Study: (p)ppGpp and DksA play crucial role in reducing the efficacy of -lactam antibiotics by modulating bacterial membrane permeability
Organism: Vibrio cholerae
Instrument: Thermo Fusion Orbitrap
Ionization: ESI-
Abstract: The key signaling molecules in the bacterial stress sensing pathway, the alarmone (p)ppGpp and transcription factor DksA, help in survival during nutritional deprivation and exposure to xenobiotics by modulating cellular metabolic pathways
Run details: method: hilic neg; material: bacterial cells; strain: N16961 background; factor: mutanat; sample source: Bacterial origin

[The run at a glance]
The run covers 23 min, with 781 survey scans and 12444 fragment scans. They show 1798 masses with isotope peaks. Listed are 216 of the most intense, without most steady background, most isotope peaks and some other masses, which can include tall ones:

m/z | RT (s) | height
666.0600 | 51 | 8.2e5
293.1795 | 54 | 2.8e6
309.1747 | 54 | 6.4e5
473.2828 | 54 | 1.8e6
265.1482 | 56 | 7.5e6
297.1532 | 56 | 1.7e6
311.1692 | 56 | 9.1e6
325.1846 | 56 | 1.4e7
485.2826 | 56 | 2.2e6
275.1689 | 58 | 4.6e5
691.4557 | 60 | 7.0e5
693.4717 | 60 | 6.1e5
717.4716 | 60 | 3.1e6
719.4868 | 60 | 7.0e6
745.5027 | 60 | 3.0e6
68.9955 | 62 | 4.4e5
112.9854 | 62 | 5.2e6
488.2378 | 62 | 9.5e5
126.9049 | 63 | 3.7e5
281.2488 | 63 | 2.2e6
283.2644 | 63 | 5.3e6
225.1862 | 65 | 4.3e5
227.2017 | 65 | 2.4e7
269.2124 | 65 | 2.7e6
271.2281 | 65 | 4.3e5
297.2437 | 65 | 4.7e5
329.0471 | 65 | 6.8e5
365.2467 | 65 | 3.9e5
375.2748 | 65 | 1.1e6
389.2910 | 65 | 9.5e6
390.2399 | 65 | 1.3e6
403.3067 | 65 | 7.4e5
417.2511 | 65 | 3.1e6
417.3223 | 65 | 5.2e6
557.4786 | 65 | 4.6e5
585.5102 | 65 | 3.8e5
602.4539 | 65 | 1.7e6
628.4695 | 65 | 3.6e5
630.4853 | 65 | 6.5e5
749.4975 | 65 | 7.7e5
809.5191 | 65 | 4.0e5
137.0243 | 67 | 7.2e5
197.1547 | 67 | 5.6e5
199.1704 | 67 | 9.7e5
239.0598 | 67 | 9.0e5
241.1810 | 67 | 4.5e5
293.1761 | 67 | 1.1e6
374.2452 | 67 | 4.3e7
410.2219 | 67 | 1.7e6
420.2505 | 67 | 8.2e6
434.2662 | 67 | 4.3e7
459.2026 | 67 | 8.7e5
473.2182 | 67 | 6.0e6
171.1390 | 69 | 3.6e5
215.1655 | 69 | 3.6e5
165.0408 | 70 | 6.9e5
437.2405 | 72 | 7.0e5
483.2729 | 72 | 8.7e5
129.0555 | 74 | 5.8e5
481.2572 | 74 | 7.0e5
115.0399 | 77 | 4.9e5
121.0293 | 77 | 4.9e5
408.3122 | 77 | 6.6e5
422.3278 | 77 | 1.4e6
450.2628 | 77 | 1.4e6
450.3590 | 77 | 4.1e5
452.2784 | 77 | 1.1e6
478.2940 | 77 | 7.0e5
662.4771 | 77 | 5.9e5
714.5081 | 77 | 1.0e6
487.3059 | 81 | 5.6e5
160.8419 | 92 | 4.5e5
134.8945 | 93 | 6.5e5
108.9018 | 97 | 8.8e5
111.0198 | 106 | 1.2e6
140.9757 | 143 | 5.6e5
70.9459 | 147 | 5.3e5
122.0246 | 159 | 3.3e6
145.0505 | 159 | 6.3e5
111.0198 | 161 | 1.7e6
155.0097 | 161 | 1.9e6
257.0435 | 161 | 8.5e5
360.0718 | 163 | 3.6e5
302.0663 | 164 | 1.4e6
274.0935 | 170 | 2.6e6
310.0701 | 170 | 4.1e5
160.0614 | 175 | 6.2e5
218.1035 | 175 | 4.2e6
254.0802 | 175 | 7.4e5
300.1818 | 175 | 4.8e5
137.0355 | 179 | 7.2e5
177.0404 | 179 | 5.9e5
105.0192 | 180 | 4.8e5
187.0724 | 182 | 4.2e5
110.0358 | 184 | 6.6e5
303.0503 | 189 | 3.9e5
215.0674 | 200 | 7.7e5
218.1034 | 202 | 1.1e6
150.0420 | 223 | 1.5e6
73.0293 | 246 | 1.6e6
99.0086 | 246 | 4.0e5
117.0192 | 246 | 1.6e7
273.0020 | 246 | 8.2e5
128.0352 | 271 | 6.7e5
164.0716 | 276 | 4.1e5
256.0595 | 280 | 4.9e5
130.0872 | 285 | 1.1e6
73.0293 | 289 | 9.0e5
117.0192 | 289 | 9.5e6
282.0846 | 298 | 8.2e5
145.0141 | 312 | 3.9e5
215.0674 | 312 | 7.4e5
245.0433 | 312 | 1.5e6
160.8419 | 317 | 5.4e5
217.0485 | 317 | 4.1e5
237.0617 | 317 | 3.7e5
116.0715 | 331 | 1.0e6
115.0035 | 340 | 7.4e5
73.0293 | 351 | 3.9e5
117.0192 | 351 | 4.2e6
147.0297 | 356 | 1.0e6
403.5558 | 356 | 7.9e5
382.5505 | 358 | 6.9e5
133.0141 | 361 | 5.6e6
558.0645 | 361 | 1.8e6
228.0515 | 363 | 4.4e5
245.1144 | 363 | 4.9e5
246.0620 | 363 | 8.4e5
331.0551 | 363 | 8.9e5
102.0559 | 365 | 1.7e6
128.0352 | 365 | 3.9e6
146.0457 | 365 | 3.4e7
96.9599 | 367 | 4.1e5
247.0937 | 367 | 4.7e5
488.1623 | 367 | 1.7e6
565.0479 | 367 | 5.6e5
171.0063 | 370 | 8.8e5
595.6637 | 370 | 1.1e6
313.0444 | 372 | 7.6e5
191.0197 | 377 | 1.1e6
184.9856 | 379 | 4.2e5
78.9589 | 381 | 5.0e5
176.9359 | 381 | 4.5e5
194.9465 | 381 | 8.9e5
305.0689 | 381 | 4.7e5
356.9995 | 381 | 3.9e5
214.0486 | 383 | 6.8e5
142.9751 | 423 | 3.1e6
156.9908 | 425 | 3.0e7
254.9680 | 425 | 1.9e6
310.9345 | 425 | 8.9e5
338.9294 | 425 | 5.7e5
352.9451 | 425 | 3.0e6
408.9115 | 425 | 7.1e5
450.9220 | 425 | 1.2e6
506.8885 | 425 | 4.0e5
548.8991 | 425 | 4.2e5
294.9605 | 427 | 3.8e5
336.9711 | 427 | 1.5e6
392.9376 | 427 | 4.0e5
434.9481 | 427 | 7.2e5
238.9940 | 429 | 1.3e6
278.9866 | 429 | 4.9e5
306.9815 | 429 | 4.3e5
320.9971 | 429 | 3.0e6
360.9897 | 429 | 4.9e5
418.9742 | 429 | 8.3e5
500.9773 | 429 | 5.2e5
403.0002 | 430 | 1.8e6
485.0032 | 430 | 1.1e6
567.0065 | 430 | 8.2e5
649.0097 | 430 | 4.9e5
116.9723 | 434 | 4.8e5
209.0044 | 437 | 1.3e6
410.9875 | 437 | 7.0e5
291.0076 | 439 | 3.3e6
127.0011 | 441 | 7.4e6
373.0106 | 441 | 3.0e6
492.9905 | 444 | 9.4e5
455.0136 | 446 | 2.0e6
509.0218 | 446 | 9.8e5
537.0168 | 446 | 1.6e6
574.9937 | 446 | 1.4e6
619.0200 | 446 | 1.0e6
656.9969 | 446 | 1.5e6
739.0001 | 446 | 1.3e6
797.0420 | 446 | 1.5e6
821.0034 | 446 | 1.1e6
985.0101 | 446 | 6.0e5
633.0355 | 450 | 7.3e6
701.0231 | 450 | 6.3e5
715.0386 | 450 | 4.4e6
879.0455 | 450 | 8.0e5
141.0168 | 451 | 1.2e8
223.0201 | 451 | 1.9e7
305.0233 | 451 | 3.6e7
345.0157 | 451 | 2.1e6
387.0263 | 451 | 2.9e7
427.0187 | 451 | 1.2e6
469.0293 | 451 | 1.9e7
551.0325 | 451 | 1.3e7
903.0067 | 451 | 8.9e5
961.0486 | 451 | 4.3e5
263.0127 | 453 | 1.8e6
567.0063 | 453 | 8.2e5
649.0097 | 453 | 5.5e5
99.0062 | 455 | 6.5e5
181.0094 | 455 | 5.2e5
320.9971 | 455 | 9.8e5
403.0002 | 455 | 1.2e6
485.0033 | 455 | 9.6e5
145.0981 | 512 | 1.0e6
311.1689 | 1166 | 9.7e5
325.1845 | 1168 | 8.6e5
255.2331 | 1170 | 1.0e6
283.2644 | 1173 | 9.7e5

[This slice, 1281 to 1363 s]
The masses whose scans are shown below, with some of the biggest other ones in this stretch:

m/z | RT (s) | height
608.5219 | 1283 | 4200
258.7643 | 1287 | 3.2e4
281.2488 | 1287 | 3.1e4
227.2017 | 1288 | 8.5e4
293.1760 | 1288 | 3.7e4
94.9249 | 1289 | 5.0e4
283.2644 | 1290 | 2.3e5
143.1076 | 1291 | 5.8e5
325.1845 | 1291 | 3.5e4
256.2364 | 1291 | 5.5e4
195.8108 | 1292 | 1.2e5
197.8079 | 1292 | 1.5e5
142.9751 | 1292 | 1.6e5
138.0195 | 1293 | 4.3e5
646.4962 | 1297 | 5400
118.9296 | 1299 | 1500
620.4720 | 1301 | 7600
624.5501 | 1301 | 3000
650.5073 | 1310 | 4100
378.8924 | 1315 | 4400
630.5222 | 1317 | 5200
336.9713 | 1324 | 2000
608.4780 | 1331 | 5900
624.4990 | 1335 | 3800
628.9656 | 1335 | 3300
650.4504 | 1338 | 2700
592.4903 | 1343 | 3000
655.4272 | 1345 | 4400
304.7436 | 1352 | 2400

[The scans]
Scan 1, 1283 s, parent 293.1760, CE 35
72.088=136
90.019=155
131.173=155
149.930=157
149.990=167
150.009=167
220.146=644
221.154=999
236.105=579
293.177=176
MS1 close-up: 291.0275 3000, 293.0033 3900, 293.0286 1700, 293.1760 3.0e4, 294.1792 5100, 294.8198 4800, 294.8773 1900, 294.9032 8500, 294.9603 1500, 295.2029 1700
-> Ion formula C17H25O4-; adduct and structure open. Estimated probability 1.00.
Assigned peaks:
- 293.177 = precursor
- 236.105 = C13H16O4-•
- 221.154 = C14H21O2-
- 220.146 = C14H20O2-•

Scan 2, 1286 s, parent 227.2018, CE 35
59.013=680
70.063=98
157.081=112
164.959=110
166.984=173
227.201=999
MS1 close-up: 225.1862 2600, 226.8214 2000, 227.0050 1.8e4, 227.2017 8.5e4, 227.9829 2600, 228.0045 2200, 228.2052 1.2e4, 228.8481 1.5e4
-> Ion formula C14H27O2-; adduct and structure open. Estimated probability 1.00.
Assigned peaks:
- 227.201 = precursor
- 59.013 = C2H3O2-

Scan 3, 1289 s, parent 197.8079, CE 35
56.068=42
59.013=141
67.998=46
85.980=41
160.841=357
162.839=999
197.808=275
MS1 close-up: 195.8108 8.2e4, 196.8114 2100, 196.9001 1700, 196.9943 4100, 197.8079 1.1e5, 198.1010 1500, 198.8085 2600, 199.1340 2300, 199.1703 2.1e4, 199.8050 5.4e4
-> Reads as inorganic or metal-containing ion. Estimated probability 0.80.

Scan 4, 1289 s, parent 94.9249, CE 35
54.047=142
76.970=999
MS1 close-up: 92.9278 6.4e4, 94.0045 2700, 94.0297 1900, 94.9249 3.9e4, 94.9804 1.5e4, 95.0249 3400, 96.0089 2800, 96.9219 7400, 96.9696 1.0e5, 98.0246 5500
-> Reads as inorganic or metal-containing ion. A better scan would help confirm this. Estimated probability 0.78.

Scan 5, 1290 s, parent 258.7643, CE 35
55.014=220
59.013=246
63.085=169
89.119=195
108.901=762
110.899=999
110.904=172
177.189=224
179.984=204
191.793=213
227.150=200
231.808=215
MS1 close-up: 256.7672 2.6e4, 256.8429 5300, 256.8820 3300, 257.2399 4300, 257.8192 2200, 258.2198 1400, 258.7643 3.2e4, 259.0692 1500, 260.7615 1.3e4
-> Reads as inorganic or metal-containing ion. A better scan would help confirm this. Estimated probability 0.78.

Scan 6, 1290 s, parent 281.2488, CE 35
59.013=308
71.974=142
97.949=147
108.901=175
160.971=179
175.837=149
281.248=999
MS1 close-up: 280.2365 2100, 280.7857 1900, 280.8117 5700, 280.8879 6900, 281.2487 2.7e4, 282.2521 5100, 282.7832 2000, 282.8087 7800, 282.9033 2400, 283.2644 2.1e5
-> Ion formula probably C18H33O2-.

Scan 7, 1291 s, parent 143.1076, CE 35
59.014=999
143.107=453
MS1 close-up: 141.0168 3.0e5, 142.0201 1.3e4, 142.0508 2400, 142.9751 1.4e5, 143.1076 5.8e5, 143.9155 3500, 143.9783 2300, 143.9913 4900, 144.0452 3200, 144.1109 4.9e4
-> Likely formula C8H16O2 ([M-H]-, ion C8H15O2-). Estimated probability 0.79.
Assigned peaks:
- 143.107 = precursor
- 59.014 = C2H3O2-
Candidates for C8H16O2 [M-H]-, with the chance of each:
- Hexyl acetate, CCCCCCOC(C)=O (15%)
- octanoate, CCCCCCCC(=O)O (10%)
- not listed (75%)

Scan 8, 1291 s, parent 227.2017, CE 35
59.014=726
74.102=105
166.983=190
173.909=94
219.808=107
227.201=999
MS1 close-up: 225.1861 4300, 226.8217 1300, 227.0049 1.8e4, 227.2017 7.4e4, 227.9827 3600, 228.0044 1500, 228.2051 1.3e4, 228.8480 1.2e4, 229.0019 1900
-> Ion formula C14H27O2-; adduct and structure open. Estimated probability 1.00.
Assigned peaks:
- 227.201 = precursor
- 59.014 = C2H3O2-

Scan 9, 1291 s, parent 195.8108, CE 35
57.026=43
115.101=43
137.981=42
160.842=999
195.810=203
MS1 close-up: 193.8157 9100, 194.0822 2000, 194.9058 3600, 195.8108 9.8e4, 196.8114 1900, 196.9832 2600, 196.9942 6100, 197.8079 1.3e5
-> Reads as inorganic or metal-containing ion. Estimated probability 0.65.

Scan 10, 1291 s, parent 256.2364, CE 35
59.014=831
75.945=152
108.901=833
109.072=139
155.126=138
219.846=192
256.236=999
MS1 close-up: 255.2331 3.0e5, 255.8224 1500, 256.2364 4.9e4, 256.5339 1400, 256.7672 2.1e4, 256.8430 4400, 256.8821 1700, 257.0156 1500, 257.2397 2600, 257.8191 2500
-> Ion formula C16H31O2-; adduct and structure open. What was isolated is the M+1 isotope of that ion.

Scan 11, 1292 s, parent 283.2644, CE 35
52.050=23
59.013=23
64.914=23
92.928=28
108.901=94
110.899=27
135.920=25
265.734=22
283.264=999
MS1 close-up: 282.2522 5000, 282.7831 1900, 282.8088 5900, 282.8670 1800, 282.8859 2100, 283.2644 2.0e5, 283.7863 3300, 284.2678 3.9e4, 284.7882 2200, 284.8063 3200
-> Ion formula C18H35O2-; adduct and structure open.

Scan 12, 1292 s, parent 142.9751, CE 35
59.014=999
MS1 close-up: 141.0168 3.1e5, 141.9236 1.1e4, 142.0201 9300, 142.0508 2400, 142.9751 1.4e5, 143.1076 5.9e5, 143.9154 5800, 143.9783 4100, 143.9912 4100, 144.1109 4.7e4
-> Ion formula probably C2H4ClO5-. Another ion of the same compound would help confirm this. Estimated probability 0.76. The spectrum may be mixed.

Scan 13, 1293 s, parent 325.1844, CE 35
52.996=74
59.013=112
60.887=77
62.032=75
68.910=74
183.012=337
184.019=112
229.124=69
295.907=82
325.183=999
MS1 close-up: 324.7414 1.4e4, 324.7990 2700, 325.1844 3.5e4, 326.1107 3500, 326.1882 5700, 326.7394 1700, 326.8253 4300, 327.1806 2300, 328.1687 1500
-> Tentatively Dodecylbenzenesulfonic acid, CCCCCCCCCCCCc1ccc(S(=O)(=O)O)cc1 or a related isomer (C18H30O3S, [M-H]-). Estimated probability 0.56.
Assigned peaks:
- 325.183 = precursor
- 184.019 = C8H8O3S-•
- 183.012 = C8H7O3S-
- 59.013 = C2H3O2-

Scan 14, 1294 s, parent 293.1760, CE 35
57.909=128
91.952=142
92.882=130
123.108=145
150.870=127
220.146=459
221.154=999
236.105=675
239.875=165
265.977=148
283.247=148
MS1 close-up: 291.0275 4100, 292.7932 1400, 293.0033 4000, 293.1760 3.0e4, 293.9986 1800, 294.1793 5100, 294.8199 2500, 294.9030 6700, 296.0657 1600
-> Ion formula C17H25O4-; adduct and structure open. A better scan would help confirm this. Estimated probability 0.98.
Assigned peaks:
- 236.105 = C13H16O4-•
- 221.154 = C14H21O2-
- 220.146 = C14H20O2-•

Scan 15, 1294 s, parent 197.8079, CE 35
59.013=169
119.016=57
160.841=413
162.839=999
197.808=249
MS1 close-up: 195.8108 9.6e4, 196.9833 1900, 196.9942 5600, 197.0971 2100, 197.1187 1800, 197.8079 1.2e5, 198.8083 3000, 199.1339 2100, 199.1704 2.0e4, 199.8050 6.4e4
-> Reads as inorganic or metal-containing ion. Estimated probability 0.80.

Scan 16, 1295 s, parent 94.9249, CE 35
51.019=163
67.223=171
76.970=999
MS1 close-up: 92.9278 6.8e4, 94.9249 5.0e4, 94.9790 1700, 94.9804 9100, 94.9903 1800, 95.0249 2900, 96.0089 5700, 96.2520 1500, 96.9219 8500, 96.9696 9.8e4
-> Reads as inorganic or metal-containing ion. A better scan would help confirm this. Estimated probability 0.78.

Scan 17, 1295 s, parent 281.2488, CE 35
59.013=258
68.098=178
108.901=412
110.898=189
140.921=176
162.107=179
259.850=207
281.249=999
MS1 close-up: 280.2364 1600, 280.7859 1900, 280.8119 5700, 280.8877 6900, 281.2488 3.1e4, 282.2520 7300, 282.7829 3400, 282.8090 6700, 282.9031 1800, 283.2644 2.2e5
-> Ion formula probably C18H33O2-. A better scan would help confirm this. Some main peaks are unassigned, so the spectrum may be mixed.

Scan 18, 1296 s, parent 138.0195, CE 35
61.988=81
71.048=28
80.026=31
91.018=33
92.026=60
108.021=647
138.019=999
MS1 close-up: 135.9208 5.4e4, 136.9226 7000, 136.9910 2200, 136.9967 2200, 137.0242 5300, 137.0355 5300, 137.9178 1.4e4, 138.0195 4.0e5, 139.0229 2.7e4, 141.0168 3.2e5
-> Ion formula C6H4NO3-; adduct and structure open.

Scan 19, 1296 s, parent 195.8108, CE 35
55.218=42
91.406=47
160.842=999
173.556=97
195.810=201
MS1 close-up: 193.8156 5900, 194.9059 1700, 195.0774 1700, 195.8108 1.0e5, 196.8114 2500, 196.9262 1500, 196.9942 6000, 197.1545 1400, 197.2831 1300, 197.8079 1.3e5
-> Reads as inorganic or metal-containing ion. A better scan would help confirm this. Estimated probability 0.78.

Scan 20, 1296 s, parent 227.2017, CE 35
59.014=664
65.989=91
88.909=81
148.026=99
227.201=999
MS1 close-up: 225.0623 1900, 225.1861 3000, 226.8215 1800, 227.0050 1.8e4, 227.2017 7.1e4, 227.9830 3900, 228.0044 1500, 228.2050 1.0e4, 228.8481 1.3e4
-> Ion formula C14H27O2-; adduct and structure open. Estimated probability 1.00.
Assigned peaks:
- 227.201 = precursor
- 59.014 = C2H3O2-

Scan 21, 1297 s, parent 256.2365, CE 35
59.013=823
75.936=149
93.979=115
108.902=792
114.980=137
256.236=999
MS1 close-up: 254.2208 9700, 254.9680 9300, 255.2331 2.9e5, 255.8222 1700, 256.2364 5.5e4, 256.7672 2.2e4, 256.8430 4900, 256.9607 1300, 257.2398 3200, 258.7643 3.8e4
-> Ion formula C16H31O2-; adduct and structure open. What was isolated is the M+1 isotope of that ion.

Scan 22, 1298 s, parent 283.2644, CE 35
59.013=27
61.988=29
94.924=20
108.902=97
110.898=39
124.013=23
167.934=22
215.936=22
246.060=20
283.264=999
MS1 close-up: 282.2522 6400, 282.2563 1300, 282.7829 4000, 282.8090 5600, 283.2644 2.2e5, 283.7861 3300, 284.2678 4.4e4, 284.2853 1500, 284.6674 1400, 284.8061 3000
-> Ion formula C18H35O2-; adduct and structure open.

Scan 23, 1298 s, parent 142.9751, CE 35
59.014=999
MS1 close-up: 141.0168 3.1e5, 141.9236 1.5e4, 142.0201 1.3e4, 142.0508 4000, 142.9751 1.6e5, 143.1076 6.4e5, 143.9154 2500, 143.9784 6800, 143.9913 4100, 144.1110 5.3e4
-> Ion formula probably C2H4ClO5-. Another ion of the same compound would help confirm this. Estimated probability 0.77. The spectrum may be mixed.

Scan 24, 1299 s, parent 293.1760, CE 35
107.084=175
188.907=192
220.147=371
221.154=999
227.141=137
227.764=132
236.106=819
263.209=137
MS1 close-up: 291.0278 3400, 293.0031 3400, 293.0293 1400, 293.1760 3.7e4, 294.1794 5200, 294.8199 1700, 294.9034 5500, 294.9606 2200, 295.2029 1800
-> Ion formula C17H25O4-; adduct and structure open.

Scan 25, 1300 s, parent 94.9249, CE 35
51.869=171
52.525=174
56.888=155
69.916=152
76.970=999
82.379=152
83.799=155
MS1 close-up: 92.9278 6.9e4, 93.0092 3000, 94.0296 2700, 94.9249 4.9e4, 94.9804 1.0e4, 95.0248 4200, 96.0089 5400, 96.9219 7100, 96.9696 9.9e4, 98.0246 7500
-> Reads as inorganic or metal-containing ion. A better scan would help confirm this. Estimated probability 0.78.

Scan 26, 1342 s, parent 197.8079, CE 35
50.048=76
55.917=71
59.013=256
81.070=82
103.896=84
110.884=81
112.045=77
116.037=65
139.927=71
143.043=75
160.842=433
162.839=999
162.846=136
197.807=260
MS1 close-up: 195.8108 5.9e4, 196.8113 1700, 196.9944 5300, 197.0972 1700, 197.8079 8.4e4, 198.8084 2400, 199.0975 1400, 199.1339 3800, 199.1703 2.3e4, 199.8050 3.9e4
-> Reads as inorganic or metal-containing ion. Estimated probability 0.80.

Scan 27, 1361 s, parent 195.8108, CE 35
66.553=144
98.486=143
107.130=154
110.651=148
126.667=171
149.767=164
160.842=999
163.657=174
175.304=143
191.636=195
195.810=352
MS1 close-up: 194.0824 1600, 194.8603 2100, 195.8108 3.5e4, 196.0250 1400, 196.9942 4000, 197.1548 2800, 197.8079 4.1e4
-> Reads as inorganic or metal-containing ion. A better scan would help confirm this. Estimated probability 0.78.

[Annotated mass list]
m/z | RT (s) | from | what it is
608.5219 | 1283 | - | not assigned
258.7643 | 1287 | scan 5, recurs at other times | probably an inorganic or metal-containing ion (perhaps background, or a peak's tail)
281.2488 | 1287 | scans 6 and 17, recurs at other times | tentatively C18H33O2- (perhaps background, or a peak's tail)
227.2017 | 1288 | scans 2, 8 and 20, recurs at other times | C14H27O2- (perhaps background, or a peak's tail)
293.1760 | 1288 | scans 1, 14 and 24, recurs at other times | C17H25O4- (perhaps background, or a peak's tail)
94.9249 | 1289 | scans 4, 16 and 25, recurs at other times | probably an inorganic or metal-containing ion (perhaps background, or a peak's tail)
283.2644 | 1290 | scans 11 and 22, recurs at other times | probably C18H35O2- (perhaps background, or a peak's tail)
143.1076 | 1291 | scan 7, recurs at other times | probably C8H16O2 [M-H]- (perhaps background, or a peak's tail)
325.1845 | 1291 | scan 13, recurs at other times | tentatively Dodecylbenzenesulfonic acid or an isomer, C18H30O3S [M-H]-, usually a lab contaminant (perhaps background, or a peak's tail)
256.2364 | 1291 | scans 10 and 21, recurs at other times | perhaps an isotope peak of C16H31O2- (perhaps background, or a peak's tail)
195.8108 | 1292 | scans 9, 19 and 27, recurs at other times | probably an inorganic or metal-containing ion (perhaps background, or a peak's tail)
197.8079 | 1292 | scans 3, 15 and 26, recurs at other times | probably an inorganic or metal-containing ion (perhaps background, or a peak's tail)
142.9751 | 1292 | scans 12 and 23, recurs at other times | tentatively C2H4ClO5- (the spectrum may be mixed) (perhaps background, or a peak's tail)
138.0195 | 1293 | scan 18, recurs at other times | probably C6H4NO3- (perhaps background, or a peak's tail)
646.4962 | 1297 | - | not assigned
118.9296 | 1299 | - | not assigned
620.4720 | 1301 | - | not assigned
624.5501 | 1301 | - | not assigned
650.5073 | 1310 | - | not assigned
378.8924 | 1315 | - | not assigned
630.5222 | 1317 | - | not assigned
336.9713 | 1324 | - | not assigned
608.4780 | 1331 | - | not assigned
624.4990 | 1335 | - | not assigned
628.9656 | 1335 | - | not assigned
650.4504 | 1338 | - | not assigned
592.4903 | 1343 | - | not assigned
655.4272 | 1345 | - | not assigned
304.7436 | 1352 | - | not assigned